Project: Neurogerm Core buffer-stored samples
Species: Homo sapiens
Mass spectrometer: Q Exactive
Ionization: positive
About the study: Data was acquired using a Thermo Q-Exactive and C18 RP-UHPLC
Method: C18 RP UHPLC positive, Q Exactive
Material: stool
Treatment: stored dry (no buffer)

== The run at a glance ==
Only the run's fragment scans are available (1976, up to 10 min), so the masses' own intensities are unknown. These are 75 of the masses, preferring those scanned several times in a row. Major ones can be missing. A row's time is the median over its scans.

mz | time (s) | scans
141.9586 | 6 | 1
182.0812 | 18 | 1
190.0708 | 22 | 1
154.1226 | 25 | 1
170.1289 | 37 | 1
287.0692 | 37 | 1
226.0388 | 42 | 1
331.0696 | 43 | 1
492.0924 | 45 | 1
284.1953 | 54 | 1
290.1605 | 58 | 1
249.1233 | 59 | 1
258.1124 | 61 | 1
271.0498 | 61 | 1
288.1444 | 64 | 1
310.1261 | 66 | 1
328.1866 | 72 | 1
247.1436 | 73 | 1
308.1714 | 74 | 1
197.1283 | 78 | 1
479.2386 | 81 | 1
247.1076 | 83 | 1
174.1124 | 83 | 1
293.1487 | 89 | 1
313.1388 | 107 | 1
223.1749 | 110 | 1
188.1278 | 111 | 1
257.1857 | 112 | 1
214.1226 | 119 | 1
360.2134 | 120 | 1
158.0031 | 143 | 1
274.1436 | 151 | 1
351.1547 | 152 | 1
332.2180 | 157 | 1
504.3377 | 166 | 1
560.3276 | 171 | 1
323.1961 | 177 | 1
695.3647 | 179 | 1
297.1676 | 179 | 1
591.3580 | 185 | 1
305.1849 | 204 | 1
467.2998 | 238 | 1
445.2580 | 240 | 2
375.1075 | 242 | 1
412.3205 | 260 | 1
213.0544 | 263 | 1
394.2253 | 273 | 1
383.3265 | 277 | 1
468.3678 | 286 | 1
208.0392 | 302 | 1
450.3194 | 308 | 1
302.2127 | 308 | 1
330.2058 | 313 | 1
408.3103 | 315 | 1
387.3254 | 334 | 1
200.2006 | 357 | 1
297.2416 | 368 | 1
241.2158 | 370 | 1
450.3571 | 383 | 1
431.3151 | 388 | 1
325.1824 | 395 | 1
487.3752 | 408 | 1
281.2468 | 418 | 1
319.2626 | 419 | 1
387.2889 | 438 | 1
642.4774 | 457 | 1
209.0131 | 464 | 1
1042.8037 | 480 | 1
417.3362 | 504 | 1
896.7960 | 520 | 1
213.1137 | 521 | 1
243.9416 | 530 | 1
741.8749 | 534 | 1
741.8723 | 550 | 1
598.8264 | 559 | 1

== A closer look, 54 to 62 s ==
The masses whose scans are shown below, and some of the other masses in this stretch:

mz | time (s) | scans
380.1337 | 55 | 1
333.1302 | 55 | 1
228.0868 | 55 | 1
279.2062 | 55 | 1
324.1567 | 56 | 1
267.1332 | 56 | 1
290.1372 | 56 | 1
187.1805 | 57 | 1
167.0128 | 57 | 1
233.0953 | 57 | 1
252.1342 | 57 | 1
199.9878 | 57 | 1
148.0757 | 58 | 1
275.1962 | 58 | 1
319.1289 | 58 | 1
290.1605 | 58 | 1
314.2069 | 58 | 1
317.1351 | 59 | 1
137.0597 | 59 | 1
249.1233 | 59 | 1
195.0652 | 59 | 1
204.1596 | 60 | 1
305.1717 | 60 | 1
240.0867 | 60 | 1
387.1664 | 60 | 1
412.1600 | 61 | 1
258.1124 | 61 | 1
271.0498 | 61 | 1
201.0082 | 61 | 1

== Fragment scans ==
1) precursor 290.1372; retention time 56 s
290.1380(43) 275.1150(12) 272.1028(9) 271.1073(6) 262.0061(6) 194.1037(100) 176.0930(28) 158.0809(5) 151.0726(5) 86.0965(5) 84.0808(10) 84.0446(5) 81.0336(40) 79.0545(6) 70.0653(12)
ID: Ion formula probably C16H20NO4+. A better scan would help confirm this.

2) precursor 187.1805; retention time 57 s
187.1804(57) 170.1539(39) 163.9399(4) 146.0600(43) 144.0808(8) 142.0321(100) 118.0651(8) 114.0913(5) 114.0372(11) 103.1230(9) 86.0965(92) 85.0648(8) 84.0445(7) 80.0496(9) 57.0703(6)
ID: Likely formula C10H22N2O ([M+H]+, ion C10H23N2O+).

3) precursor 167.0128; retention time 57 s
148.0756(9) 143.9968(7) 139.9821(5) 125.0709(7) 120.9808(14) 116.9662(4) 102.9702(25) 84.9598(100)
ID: Likely inorganic or metal-containing ion. Confidence 0.80.

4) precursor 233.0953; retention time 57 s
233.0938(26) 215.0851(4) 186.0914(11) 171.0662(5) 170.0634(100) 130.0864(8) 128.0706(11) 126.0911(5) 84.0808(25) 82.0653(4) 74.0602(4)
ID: Likely formula C9H16N2O3S ([M+H]+, ion C9H17N2O3S+). Confidence 0.84.
Peak assignments:
74.0602 C3H8NO+
82.0653 C5H8N+
84.0808 C5H10N+
126.0911 C7H12NO+
128.0706 C6H10NO2+
130.0864 C6H12NO2+
170.0634 C8H12NOS+
215.0851 C9H15N2O2S+
233.0938 C9H17N2O3S+ (precursor)

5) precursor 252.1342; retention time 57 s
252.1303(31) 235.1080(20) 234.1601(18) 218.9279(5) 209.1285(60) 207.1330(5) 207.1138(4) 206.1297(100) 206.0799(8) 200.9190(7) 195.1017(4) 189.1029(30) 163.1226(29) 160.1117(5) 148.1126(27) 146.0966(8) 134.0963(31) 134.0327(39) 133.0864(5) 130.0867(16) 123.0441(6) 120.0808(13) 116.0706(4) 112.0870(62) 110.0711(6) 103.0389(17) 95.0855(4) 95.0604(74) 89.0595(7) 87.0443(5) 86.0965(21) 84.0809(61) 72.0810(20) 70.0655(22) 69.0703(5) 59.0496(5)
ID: Likely formula C12H17N3O3 ([M+H]+, ion C12H18N3O3+). Confidence 0.85.
Possible structures for C12H17N3O3 [M+H]+ (probability):
CCCC=CC(=O)NC(Cc1cnc[nH]1)C(=O)O (in silico), p=11%
none of these, p=89%
Peak assignments:
59.0496 C3H7O+
69.0703 C5H9+
70.0655 C4H8N+
72.0810 C4H10N+
84.0809 C5H10N+
86.0965 C5H12N+
87.0443 C4H7O2+
95.0604 C5H7N2+
95.0855 C7H11+
103.0389 C4H7O3+
110.0711 C5H8N3+
112.0870 C5H10N3+
116.0706 C5H10NO2+
120.0808 C8H10N+
123.0441 C7H7O2+
130.0867 C6H12NO2+
134.0963 C9H12N+
146.0966 C10H12N+
148.1126 C10H14N+
160.1117 C11H14N+
163.1226 C10H15N2+
189.1029 C11H13N2O+
195.1017 C11H15O3+
206.1297 C11H16N3O+
207.1138 C11H15N2O2+
209.1285 C11H17N2O2+
235.1080 C12H15N2O3+

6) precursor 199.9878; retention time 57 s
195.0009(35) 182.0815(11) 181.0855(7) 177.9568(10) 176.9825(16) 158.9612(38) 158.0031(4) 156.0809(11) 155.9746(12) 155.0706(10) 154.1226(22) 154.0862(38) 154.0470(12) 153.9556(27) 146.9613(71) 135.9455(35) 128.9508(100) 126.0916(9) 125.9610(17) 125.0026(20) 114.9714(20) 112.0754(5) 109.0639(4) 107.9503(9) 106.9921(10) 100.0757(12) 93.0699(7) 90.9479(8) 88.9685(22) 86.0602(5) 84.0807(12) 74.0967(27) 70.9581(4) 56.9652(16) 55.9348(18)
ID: Likely inorganic or metal-containing ion. Confidence 0.80.

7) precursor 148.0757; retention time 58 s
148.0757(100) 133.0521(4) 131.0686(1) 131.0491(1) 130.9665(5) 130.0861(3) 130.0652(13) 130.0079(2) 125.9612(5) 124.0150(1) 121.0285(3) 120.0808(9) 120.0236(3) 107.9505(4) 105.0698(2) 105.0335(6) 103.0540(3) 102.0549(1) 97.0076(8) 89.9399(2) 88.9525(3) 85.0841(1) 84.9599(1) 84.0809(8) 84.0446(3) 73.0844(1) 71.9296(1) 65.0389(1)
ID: Likely formula C9H9NO ([M+H]+, ion C9H10NO+).

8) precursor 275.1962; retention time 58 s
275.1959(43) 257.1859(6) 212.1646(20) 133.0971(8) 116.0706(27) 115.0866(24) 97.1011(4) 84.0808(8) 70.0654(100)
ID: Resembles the [M+H]+ spectrum of 3-hydroxylauroyl ornithine (CCCCCCCCCC(O)CC(=O)NC(CCCN)C(=O)O, m/z 331.2591); the precursor differs by -C4H8. Ion C13H27N2O4+, neutral C13H26N2O4. Reads as C4H8 fewer (shorter chain). Treat the relationship as a lead only.
Peak assignments:
70.0654 C4H8N+
97.1011 C7H13+
115.0866 C5H11N2O+
116.0706 C5H10NO2+
133.0971 C5H13N2O2+
212.1646 C12H22NO2+
257.1859 C13H25N2O3+
275.1959 C13H27N2O4+ (precursor)

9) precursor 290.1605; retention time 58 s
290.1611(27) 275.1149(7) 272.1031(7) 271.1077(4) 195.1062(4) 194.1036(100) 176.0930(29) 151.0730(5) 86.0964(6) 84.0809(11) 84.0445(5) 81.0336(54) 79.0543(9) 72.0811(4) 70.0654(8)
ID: Ion formula probably C14H20N5O2+. Confidence 0.57.
Peak assignments:
70.0654 C4H8N+
72.0811 C4H10N+
79.0543 C6H7+
81.0336 C5H5O+
84.0445 C4H6NO+
84.0809 C5H10N+
86.0964 C5H12N+
176.0930 C8H10N5+
194.1036 C8H12N5O+
290.1611 C14H20N5O2+ (precursor)

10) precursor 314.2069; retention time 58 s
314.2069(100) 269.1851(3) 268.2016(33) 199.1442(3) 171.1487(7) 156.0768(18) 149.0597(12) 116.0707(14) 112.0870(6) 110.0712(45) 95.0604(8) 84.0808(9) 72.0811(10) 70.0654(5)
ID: Level 3: related to the [M+H]+ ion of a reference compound, CCCCCCCCC(=O)NC(Cc1c[nH]cn1)C(=O)O, with +H2O (+18.0106 Da). Ion formula C15H28N3O4+. The formula is firmer than the structure.
Peak assignments:
70.0654 C4H8N+
72.0811 C4H10N+
84.0808 C5H10N+
95.0604 C5H7N2+
110.0712 C5H8N3+
112.0870 C5H10N3+
116.0707 C5H10NO2+
156.0768 C6H10N3O2+
268.2016 C14H26N3O2+
269.1851 C14H25N2O3+
314.2069 C15H28N3O4+ (precursor)

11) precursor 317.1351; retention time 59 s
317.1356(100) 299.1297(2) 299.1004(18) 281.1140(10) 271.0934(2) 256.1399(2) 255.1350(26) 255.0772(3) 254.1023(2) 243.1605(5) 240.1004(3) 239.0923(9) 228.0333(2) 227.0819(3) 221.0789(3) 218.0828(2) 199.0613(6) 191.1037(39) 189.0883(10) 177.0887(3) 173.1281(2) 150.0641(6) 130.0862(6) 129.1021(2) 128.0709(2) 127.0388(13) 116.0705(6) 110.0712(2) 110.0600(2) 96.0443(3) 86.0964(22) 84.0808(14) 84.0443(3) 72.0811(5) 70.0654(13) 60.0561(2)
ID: Precursor loses 2 H2O to 281.1140. By mass alone: 128.0709 C6H10NO2+, 116.0705 C5H10NO2+, 110.0712 C5H8N3+, 110.0600 C6H8NO+, 86.0964 C5H12N+, 84.0808 C5H10N+, 84.0443 C4H6NO+, 72.0811 C4H10N+, 70.0654 C4H8N+. Often a marker: 86.0964 (leucine or isoleucine immonium), 84.0808 (lysine or pipecolate immonium), 70.0654 (proline immonium); isomers are possible. Candidate ion formulas, none certain: C14H17N6O3+ 0.32.

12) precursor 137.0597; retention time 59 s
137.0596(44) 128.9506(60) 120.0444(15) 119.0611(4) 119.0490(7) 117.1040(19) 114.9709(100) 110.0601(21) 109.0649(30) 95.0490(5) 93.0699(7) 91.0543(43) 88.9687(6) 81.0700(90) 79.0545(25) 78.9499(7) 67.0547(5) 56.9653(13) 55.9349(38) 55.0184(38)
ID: The ion is C8H9O2+.

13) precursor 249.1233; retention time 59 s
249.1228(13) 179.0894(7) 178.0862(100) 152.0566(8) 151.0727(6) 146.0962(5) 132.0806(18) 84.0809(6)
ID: Likely formula C13H16N2O3 ([M+H]+, ion C13H17N2O3+). Confidence 0.92.
Possible structures for C13H16N2O3 [M+H]+ (probability):
CC(N)C(=O)N1Cc2ccccc2CC1C(=O)O, p=28%
CNCC(=O)N1Cc2ccccc2CC1C(=O)O, p=4%
none of these, p=68%
Peak assignments:
84.0809 C5H10N+
132.0806 C9H10N+
146.0962 C10H12N+
178.0862 C10H12NO2+
249.1228 C13H17N2O3+ (precursor)

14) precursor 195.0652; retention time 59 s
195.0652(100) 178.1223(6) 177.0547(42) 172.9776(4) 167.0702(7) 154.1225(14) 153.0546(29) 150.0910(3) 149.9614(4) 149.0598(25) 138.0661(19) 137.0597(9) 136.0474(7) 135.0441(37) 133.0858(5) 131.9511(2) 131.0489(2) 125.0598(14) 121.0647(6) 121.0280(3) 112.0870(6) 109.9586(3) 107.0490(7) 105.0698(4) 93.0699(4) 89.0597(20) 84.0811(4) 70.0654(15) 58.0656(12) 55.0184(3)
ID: Precursor loses H2O to 177.0547, C2H2O to 153.0546, CH2O2 to 149.0598, C2H4O2 to 135.0441. By mass alone: 153.0546 C8H9O3+, 138.0661 C6H8N3O+, 125.0598 C7H9O2+, 112.0870 C5H10N3+, 105.0698 C8H9+, 93.0699 C7H9+, 89.0597 C4H9O2+, 58.0656 C3H8N+, 55.0184 C3H3O+. Often a marker: 89.0597 (polyethylene glycol unit); isomers are possible.

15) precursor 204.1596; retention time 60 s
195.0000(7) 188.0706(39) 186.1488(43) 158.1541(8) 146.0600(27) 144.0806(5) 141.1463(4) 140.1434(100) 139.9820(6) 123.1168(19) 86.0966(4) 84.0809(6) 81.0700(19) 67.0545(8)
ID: Likely formula C10H21NO3 ([M+H]+, ion C10H22NO3+). Confidence 0.96. Class: Carboxylic acids and derivatives.
Peak assignments:
67.0545 C5H7+
81.0700 C6H9+
84.0809 C5H10N+
86.0966 C5H12N+
123.1168 C9H15+
140.1434 C9H18N+
158.1541 C9H20NO+
186.1488 C10H20NO2+

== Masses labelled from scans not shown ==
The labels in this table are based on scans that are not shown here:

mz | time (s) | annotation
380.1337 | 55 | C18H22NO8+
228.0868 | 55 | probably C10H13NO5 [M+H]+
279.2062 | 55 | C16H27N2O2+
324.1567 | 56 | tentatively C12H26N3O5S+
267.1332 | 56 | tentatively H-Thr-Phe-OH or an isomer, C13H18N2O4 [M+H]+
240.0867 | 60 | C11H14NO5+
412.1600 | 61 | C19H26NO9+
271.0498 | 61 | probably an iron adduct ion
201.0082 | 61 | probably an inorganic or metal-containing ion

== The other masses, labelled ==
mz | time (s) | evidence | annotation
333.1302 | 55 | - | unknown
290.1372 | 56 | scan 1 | tentatively C16H20NO4+
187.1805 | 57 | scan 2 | probably C10H22N2O [M+H]+
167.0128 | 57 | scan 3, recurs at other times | probably an inorganic or metal-containing ion (perhaps background, or a peak's tail)
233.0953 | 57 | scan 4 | probably C9H16N2O3S [M+H]+
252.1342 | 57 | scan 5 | probably C12H17N3O3 [M+H]+
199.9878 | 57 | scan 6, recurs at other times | probably an inorganic or metal-containing ion (perhaps background, or a peak's tail)
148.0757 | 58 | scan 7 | probably C9H9NO [M+H]+
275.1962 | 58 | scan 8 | probably C13H26N2O4 [M+H]+
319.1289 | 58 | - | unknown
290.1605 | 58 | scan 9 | tentatively C14H20N5O2+
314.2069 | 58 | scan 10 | C15H28N3O4+
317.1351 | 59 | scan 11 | unknown
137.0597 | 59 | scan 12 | probably C8H9O2+
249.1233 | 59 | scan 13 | probably C13H16N2O3 [M+H]+
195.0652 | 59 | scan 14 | unknown
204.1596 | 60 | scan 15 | probably C10H21NO3 [M+H]+
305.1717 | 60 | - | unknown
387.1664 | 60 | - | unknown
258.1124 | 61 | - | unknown